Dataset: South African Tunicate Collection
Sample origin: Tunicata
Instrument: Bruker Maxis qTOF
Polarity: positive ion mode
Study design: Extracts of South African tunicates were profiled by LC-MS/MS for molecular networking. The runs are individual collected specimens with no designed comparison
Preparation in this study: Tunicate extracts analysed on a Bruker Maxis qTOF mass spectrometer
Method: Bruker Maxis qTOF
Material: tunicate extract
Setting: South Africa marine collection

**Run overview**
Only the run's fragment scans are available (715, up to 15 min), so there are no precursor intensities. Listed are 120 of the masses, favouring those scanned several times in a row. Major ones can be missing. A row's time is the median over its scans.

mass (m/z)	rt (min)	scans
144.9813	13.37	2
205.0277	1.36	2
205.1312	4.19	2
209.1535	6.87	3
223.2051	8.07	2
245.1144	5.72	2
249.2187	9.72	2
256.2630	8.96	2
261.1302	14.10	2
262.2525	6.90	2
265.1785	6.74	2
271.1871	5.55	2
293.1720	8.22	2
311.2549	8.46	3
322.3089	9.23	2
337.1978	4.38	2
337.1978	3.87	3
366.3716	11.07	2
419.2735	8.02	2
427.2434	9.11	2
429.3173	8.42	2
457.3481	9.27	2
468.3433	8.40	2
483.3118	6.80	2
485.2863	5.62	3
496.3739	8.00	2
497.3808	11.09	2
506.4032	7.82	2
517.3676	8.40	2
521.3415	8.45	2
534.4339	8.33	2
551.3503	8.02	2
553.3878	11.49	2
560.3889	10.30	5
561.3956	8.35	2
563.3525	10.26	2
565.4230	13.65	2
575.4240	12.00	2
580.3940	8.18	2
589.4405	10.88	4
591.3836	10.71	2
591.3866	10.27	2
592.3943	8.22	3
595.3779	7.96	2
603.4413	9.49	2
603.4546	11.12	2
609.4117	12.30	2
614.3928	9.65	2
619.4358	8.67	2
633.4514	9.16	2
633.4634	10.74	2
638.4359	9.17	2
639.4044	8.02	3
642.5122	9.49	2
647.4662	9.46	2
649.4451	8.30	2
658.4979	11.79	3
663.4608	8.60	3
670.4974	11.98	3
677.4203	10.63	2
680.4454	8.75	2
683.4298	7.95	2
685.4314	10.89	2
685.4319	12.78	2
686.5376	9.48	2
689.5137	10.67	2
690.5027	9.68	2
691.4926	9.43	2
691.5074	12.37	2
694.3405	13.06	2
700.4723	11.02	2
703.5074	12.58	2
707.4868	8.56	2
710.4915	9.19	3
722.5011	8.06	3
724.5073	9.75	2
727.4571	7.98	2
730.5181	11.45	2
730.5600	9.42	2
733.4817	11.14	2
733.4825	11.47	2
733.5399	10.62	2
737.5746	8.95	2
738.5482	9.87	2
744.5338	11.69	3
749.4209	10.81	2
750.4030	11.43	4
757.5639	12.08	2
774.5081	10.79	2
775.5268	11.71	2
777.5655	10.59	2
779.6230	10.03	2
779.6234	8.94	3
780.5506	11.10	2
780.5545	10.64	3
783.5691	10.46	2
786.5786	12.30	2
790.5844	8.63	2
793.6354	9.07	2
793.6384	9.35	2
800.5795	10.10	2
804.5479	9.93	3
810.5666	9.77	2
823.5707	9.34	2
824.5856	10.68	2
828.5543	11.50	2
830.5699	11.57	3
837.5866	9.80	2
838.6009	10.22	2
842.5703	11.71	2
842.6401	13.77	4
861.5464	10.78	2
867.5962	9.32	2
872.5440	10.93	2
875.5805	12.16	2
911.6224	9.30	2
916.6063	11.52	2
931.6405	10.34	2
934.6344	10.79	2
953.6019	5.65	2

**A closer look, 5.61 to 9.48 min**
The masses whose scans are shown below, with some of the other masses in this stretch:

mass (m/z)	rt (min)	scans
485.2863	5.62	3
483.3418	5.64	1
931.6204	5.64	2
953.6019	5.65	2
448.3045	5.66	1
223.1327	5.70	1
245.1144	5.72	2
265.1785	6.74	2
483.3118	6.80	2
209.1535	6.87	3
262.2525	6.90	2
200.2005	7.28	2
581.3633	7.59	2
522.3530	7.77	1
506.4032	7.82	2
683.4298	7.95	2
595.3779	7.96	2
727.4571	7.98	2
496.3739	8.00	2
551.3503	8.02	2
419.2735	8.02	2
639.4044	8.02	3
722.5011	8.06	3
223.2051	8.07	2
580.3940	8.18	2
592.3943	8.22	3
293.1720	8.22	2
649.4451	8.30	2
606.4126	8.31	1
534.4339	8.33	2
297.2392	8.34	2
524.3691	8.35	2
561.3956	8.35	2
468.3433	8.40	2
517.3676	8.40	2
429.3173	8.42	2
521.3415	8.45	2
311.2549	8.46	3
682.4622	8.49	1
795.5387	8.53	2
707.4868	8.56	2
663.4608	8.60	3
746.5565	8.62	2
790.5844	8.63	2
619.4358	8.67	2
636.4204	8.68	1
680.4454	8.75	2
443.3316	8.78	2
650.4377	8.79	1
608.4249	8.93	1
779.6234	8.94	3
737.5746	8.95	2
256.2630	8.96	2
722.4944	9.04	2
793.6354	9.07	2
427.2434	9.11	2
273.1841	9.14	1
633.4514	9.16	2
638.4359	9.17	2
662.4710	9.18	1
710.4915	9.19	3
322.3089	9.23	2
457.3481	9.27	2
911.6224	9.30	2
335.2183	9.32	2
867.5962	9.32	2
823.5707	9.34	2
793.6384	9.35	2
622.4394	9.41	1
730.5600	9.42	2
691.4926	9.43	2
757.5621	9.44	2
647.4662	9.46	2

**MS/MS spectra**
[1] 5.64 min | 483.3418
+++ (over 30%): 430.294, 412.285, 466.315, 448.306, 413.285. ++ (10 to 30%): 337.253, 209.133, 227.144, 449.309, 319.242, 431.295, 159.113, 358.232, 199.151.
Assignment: [M+NH4]+ of C26H43NO6: glycocholic acid, CC(CCC(=O)NCC(=O)O)C1CCC2C3C(O)CC4CC(O)CCC4(C)C3CC(O)C12C, or an isomer much like it. Confidence 0.94. Likely class: Steroids and steroid derivatives.
Peak formulas, by exact mass: 159.113 C7H15N2O2+; 209.133 C16H17+; 227.144 C16H19O+; 319.242 C24H31+; 337.253 C24H33O+; 412.285 C26H38NO3+; 430.294 C26H40NO4+ (loss of 2 H2O + NH3); 448.306 C26H42NO5+ (loss of H2O + NH3); 466.315 C26H44NO6+ (loss of NH3)
Chance of each structure for C26H43NO6 [M+NH4]+: 45% glycocholic acid, CC(CCC(=O)NCC(=O)O)C1CCC2C3C(O)CC4CC(O)CCC4(C)C3CC(O)C12C; 7% CC(CCC(=O)NCC(=O)O)C1CCC2C3(O)CCC4CC(O)CCC4(C)C3CC(O)C12C; 4% CC(CCC(=O)NCC(=O)O)C1CCC2C3CC(O)C4CC(O)CCC4(C)C3CC(O)C12C; 44% other

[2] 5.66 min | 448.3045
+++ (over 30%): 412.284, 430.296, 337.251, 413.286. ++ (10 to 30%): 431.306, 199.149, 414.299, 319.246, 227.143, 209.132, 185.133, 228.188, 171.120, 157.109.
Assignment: Appears at about the same time as scan 1, and together they fit one molecule, C26H43NO6, as [M+NH4]+ there and [M+H-H2O]+ here. So this ion is probably C26H42NO5+.
Peak formulas, by exact mass: 185.133 C14H17+; 199.149 C15H19+; 209.132 C16H17+; 227.143 C16H19O+; 337.251 C24H33O+; 412.284 C26H38NO3+ (loss of 2 H2O); 430.296 C26H40NO4+ (loss of H2O)

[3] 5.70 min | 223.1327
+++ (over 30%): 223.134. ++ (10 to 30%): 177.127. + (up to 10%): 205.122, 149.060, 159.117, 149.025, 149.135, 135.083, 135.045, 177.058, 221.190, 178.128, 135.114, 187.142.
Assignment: The ion is C13H19O3+. Confidence 0.99.
Peak formulas, by exact mass: 135.045 C8H7O2+ (loss of C5H12O); 149.060 C9H9O2+ (loss of C4H10O); 159.117 C12H15+ (loss of CH2O2 + H2O); 177.127 C12H17O+ (loss of CH2O2); 205.122 C13H17O2+ (loss of H2O); 223.134 C13H19O3+ (precursor)

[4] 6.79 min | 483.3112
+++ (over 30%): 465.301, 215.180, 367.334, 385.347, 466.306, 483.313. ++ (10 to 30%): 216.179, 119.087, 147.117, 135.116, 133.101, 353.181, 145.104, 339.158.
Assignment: Neutral losses: H2O to 465.301. Low-mass fragments fit 119.087 C9H11+. Formula: undetermined. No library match. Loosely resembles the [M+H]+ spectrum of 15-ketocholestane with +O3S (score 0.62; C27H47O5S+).

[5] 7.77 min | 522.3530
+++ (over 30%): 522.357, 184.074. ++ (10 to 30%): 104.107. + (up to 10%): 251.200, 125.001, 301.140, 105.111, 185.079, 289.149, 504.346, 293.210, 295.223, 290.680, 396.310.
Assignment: Fragments are those of a lysophosphatidylcholine. Mass fits LPC 18:1, C26H52NO7P, as [M+H]+. The chain is known only by its carbons and double bonds.
Peak formulas, by exact mass: 104.107 C5H14NO+; 125.001 C2H6O4P+; 251.200 C16H27O2+; 301.140 C11H26O7P+; 396.310 C23H42NO4+; 504.346 C26H51NO6P+ (loss of H2O); 522.357 C26H53NO7P+ (precursor)

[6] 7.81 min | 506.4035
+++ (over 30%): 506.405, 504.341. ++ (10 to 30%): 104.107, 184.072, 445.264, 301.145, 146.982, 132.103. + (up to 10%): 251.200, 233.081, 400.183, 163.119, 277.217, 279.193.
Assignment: Low-mass fragments fit 132.103 C6H14NO2+, 104.107 C5H14NO+. Commonly read as 104.107 (choline), though other structures fit. Formula: undetermined. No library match.

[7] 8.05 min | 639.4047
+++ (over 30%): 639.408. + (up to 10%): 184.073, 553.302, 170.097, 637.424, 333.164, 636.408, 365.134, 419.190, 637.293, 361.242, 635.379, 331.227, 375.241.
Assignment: Low-mass fragments fit 170.097 C12H12N+. Formula: undetermined. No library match.

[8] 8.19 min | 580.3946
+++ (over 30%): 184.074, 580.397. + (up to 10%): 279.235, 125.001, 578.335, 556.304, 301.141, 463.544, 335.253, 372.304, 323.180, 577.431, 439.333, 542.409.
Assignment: Best ion formula, uncertain: C29H59NO8P+. Confidence 0.58.
Peak formulas, by exact mass: 125.001 C2H6O4P+; 301.141 C11H26O7P+; 439.333 C26H48O3P+; 580.397 C29H59NO8P+ (precursor)

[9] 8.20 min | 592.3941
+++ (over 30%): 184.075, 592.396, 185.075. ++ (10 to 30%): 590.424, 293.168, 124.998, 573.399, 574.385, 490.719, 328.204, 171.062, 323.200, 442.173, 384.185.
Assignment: A weak lead: PC 22:1, C30H58NO8P, [M+H]+.

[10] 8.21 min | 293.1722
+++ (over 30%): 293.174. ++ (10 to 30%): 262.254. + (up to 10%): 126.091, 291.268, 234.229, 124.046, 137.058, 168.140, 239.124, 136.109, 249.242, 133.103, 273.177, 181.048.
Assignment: Best ion formula, uncertain: C17H25O4+. This scan alone may not settle the call.

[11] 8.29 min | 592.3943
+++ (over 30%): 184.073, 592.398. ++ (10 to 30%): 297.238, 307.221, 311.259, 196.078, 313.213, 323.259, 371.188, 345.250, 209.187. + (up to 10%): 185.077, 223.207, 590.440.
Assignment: A weak lead: PC 22:1, C30H58NO8P, [M+H]+. Confidence 0.58.
Peak formulas, by exact mass: 223.207 C15H27O+; 311.259 C19H35O3+; 313.213 C14H34O5P+; 323.259 C20H35O3+; 592.398 C30H59NO8P+ (precursor)

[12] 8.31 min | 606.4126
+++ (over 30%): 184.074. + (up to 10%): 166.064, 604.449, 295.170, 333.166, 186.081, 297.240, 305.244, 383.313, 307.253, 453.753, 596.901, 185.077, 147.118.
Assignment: Ion C31H61NO8P+, likely [M+H]+ of C31H60NO8P; structure open. Confidence 0.81.
Peak formulas, by exact mass: 147.118 C11H15+; 166.064 C5H13NO3P+; 295.170 C20H23O2+; 383.313 C23H43O4+

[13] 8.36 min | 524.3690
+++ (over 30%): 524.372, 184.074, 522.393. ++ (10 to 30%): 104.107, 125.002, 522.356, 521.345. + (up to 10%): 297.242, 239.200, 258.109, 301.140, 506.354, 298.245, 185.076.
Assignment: Fragments are those of a lysophosphatidylcholine. Mass fits LPC 18:0, C26H54NO7P, as [M+H]+.
Peak formulas, by exact mass: 104.107 C5H14NO+; 239.200 C15H27O2+; 258.109 C8H21NO6P+; 297.242 C18H33O3+; 301.140 C11H26O7P+; 524.372 C26H55NO7P+ (precursor)

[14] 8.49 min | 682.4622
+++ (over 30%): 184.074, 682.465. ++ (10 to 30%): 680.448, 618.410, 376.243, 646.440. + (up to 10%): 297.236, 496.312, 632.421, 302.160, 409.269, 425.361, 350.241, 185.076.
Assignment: Tentatively COCCCCCCCCCCCC(=O)OCC(COP(=O)([O-])OCC[N+](C)(C)C)OC(=O)CCCCCCCCCCCOC or a related isomer (C34H68NO10P, [M+H]+). Confidence 0.68.
Peak formulas, by exact mass: 302.160 C14H24NO6+; 425.361 C26H49O4+; 618.410 C32H61NO8P+; 646.440 C34H65NO8P+ (loss of 2 H2O); 682.465 C34H69NO10P+ (precursor)

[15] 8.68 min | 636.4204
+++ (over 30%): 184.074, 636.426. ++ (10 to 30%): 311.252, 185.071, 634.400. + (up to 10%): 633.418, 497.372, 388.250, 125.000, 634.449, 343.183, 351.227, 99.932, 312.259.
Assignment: A weak lead: PC 24:1;O, C32H62NO9P, [M+H]+. Confidence 0.67.
Peak formulas, by exact mass: 125.000 C2H6O4P+; 636.426 C32H63NO9P+ (precursor)

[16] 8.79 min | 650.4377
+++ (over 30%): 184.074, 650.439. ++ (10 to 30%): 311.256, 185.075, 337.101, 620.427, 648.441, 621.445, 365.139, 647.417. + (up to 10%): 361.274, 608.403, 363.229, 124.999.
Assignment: Probably PC 25:1;O, C33H64NO9P, as [M+H]+. Confidence 0.75.
Peak formulas, by exact mass: 124.999 C2H6O4P+; 363.229 C18H36O5P+; 365.139 C15H26O8P+; 620.427 C32H63NO8P+ (loss of CH2O); 650.439 C33H65NO9P+ (precursor)

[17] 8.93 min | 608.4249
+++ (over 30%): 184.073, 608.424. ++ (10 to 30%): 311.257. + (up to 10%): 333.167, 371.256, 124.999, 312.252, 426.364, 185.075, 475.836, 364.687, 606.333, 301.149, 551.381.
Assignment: Probably PC 23:0, C31H62NO8P, as [M+H]+. Confidence 0.79.
Peak formulas, by exact mass: 124.999 C2H6O4P+; 311.257 C19H35O3+; 312.252 C18H34NO3+; 333.167 C12H30O8P+; 371.256 C17H40O6P+; 608.424 C31H63NO8P+ (precursor)

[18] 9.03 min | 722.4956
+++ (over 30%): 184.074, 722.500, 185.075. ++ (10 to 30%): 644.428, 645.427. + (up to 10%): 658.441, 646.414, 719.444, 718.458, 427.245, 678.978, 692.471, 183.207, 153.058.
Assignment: Probably PS 31:0, C37H72NO10P, as [M+H]+. Confidence 0.75.
Peak formulas, by exact mass: 427.245 C19H40O8P+; 644.428 C34H63NO8P+; 658.441 C35H65NO8P+; 722.500 C37H73NO10P+ (precursor)

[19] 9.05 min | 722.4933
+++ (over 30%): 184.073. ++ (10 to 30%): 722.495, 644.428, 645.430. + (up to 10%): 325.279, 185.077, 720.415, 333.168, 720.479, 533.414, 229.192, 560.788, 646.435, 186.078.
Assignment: Ion C37H73NO10P+, likely [M+H]+ of C37H72NO10P; structure open. Confidence 0.75.
Peak formulas, by exact mass: 644.428 C34H63NO8P+; 722.495 C37H73NO10P+ (precursor)
Chance of each structure for C37H72NO10P [M+H]+: 38% CCCCCCCCCCCCCCCCCC(=O)OCC(COP(=O)([O-])OCC[N+](C)(C)C)OC(=O)CCCCCCCCC(=O)OC; 62% other

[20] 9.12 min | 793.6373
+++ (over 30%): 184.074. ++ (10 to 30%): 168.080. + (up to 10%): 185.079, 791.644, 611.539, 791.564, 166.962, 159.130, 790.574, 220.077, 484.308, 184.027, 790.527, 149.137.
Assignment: A weak lead: PC 35:0, C43H86NO8P, [M+NH4]+. This scan alone may not settle the call. Confidence 0.69.
Peak formulas, by exact mass: 168.080 C5H15NO3P+; 484.308 C22H47NO8P+

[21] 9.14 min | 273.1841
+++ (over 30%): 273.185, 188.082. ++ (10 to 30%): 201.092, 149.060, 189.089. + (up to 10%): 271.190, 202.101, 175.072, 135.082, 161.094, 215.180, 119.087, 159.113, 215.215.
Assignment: Best ion formula, uncertain: C18H25O2+. Confidence 0.62.
Peak formulas, by exact mass: 135.082 C9H11O+; 149.060 C9H9O2+; 201.092 C13H13O2+ (loss of C5H12); 215.180 C16H23+ (loss of C2H2O2); 273.185 C18H25O2+ (precursor)

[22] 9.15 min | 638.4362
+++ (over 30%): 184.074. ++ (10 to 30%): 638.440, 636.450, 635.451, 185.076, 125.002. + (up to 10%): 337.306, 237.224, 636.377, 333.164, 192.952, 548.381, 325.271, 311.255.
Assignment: A weak lead: PS O-26:0, C32H64NO9P, [M+H]+. Confidence 0.61.

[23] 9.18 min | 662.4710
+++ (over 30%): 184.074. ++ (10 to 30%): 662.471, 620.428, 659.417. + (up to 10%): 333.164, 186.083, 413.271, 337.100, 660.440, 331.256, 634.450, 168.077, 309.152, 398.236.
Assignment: A weak lead: PC 27:1, C35H68NO8P, [M+H]+. Confidence 0.58.
Peak formulas, by exact mass: 620.428 C32H63NO8P+ (loss of C3H6); 634.450 C33H65NO8P+ (loss of C2H4); 662.471 C35H69NO8P+ (precursor)

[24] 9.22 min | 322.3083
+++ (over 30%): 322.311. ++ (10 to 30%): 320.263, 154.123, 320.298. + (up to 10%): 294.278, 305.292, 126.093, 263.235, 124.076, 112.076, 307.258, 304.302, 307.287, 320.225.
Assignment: Best ion formula, uncertain: C21H40NO+. This scan alone may not settle the call. Confidence 0.67.
Peak formulas, by exact mass: 112.076 C6H10NO+; 124.076 C7H10NO+; 126.093 C7H12NO+; 154.123 C9H16NO+; 294.278 C19H36NO+ (loss of C2H4); 304.302 C21H38N+ (loss of H2O); 322.311 C21H40NO+ (precursor)

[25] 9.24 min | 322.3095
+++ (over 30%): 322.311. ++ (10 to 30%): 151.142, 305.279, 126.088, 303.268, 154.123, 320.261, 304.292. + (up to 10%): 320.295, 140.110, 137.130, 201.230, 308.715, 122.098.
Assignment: Best ion formula, uncertain: C21H40NO+. This scan alone may not settle the call.

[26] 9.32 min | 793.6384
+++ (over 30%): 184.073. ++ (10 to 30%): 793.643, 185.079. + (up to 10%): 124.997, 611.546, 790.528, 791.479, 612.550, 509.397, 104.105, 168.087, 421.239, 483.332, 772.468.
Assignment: Ion C43H90N2O8P+, likely [M+NH4]+ of C43H86NO8P; structure open. Confidence 0.88.
Peak formulas, by exact mass: 124.997 C4HN2O3+; 509.397 C27H58O6P+; 612.550 C37H75NO3P+; 793.643 C43H90N2O8P+ (precursor)

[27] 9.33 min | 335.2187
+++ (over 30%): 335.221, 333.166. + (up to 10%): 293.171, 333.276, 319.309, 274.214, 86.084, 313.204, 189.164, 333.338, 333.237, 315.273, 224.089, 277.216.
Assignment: Best ion formula, uncertain: C18H32NaO4+. This ion alone may not settle the call.

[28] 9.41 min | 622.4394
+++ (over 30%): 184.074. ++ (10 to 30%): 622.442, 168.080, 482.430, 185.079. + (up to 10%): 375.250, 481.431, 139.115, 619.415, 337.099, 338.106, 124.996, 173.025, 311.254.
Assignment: Best ion formula, uncertain: C32H65NO8P+. Confidence 0.65.

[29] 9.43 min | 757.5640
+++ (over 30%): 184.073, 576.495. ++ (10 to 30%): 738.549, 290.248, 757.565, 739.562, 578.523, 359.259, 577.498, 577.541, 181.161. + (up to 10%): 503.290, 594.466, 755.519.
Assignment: A weak lead: SM 40:7;O2, C45H79N2O6P, [M+H-H2O]+. Confidence 0.66.
Peak formulas, by exact mass: 290.248 C19H32NO+; 503.290 C29H44O5P+; 757.565 C45H78N2O5P+ (precursor)

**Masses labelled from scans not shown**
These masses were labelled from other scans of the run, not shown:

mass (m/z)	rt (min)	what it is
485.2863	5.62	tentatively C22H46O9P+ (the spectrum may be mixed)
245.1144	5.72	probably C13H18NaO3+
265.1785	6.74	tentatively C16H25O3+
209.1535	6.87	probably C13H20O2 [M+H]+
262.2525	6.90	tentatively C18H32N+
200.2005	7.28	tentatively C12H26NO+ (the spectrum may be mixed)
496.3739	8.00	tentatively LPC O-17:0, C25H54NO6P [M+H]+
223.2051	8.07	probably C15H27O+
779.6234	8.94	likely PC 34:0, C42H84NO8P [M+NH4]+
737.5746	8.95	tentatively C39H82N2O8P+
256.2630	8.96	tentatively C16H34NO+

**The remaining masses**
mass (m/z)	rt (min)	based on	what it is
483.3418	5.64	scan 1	glycocholic acid or an isomer, C26H43NO6 [M+NH4]+
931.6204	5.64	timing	probably [2M+H]+ of the molecule that gives 483.3418 (glycocholic acid or an isomer)
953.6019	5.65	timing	probably [2M+Na]+ of the molecule that gives 483.3418 (glycocholic acid or an isomer)
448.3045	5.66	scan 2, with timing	probably [M+H-H2O]+ of the molecule that gives 483.3418 (glycocholic acid or an isomer)
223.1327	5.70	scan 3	C13H19O3+
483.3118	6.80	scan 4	unknown
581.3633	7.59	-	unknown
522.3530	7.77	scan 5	LPC 18:1, C26H52NO7P [M+H]+
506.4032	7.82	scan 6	unknown
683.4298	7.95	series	probably an ethoxylated polymer, one of a series with steps of C2H4O
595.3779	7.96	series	probably an ethoxylated polymer, one of a series with steps of C2H4O
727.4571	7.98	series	probably an ethoxylated polymer, one of a series with steps of C2H4O
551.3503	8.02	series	probably an ethoxylated polymer, one of a series with steps of C2H4O
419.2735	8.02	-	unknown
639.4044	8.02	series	probably an ethoxylated polymer, one of a series with steps of C2H4O
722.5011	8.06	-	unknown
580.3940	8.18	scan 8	tentatively C29H59NO8P+
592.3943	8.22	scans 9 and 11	tentatively PC 22:1, C30H58NO8P [M+H]+
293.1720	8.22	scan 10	tentatively C17H25O4+
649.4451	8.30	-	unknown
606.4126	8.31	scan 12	probably C31H60NO8P [M+H]+
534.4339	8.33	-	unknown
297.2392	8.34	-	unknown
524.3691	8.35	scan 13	LPC 18:0, C26H54NO7P [M+H]+
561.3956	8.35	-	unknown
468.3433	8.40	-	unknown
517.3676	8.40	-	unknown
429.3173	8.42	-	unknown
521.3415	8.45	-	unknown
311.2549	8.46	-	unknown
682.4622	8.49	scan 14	tentatively COCCCCCCCCCCCC(=O)OCC(COP(=O)([O-])OCC[N+](C)(C)C)OC(=O)CCCCCCCCCCCOC or an isomer, C34H68NO10P [M+H]+
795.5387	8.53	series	probably an ethoxylated polymer, one of a series with steps of C2H4O
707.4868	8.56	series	probably an ethoxylated polymer, one of a series with steps of C2H4O
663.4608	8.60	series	probably an ethoxylated polymer, one of a series with steps of C2H4O
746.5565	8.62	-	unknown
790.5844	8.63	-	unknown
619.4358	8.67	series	probably an ethoxylated polymer, one of a series with steps of C2H4O
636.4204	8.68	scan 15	tentatively PC 24:1;O, C32H62NO9P [M+H]+
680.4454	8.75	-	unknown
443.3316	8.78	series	probably an ethoxylated polymer, one of a series with steps of C2H4O
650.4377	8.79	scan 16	likely PC 25:1;O, C33H64NO9P [M+H]+
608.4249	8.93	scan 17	likely PC 23:0, C31H62NO8P [M+H]+
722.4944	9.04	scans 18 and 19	likely PS 31:0, C37H72NO10P [M+H]+
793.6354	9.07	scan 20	tentatively PC 35:0, C43H86NO8P [M+NH4]+
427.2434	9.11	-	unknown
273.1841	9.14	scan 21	tentatively C18H25O2+
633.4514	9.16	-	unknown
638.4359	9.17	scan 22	tentatively PS O-26:0, C32H64NO9P [M+H]+
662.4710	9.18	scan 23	tentatively PC 27:1, C35H68NO8P [M+H]+
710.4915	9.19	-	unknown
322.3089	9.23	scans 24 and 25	tentatively C21H40NO+
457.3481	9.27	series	probably an ethoxylated polymer, one of a series with steps of C2H4O
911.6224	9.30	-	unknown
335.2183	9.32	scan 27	tentatively C18H32NaO4+
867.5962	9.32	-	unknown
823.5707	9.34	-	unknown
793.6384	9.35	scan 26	probably C43H86NO8P [M+NH4]+
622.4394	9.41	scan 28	tentatively C32H65NO8P+
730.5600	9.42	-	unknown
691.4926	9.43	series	probably an ethoxylated polymer, one of a series with steps of C2H4O
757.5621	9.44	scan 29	tentatively SM 40:7;O2, C45H79N2O6P [M+H-H2O]+
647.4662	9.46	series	probably an ethoxylated polymer, one of a series with steps of C2H4O

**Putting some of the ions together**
- At 5.64 min, 4 masses probably come from one molecule, glycocholic acid or an isomer (C26H43NO6): 483.3418 [M+NH4]+, 448.3045 [M+H-H2O]+, 931.6204 [2M+H]+ and 953.6019 [2M+Na]+.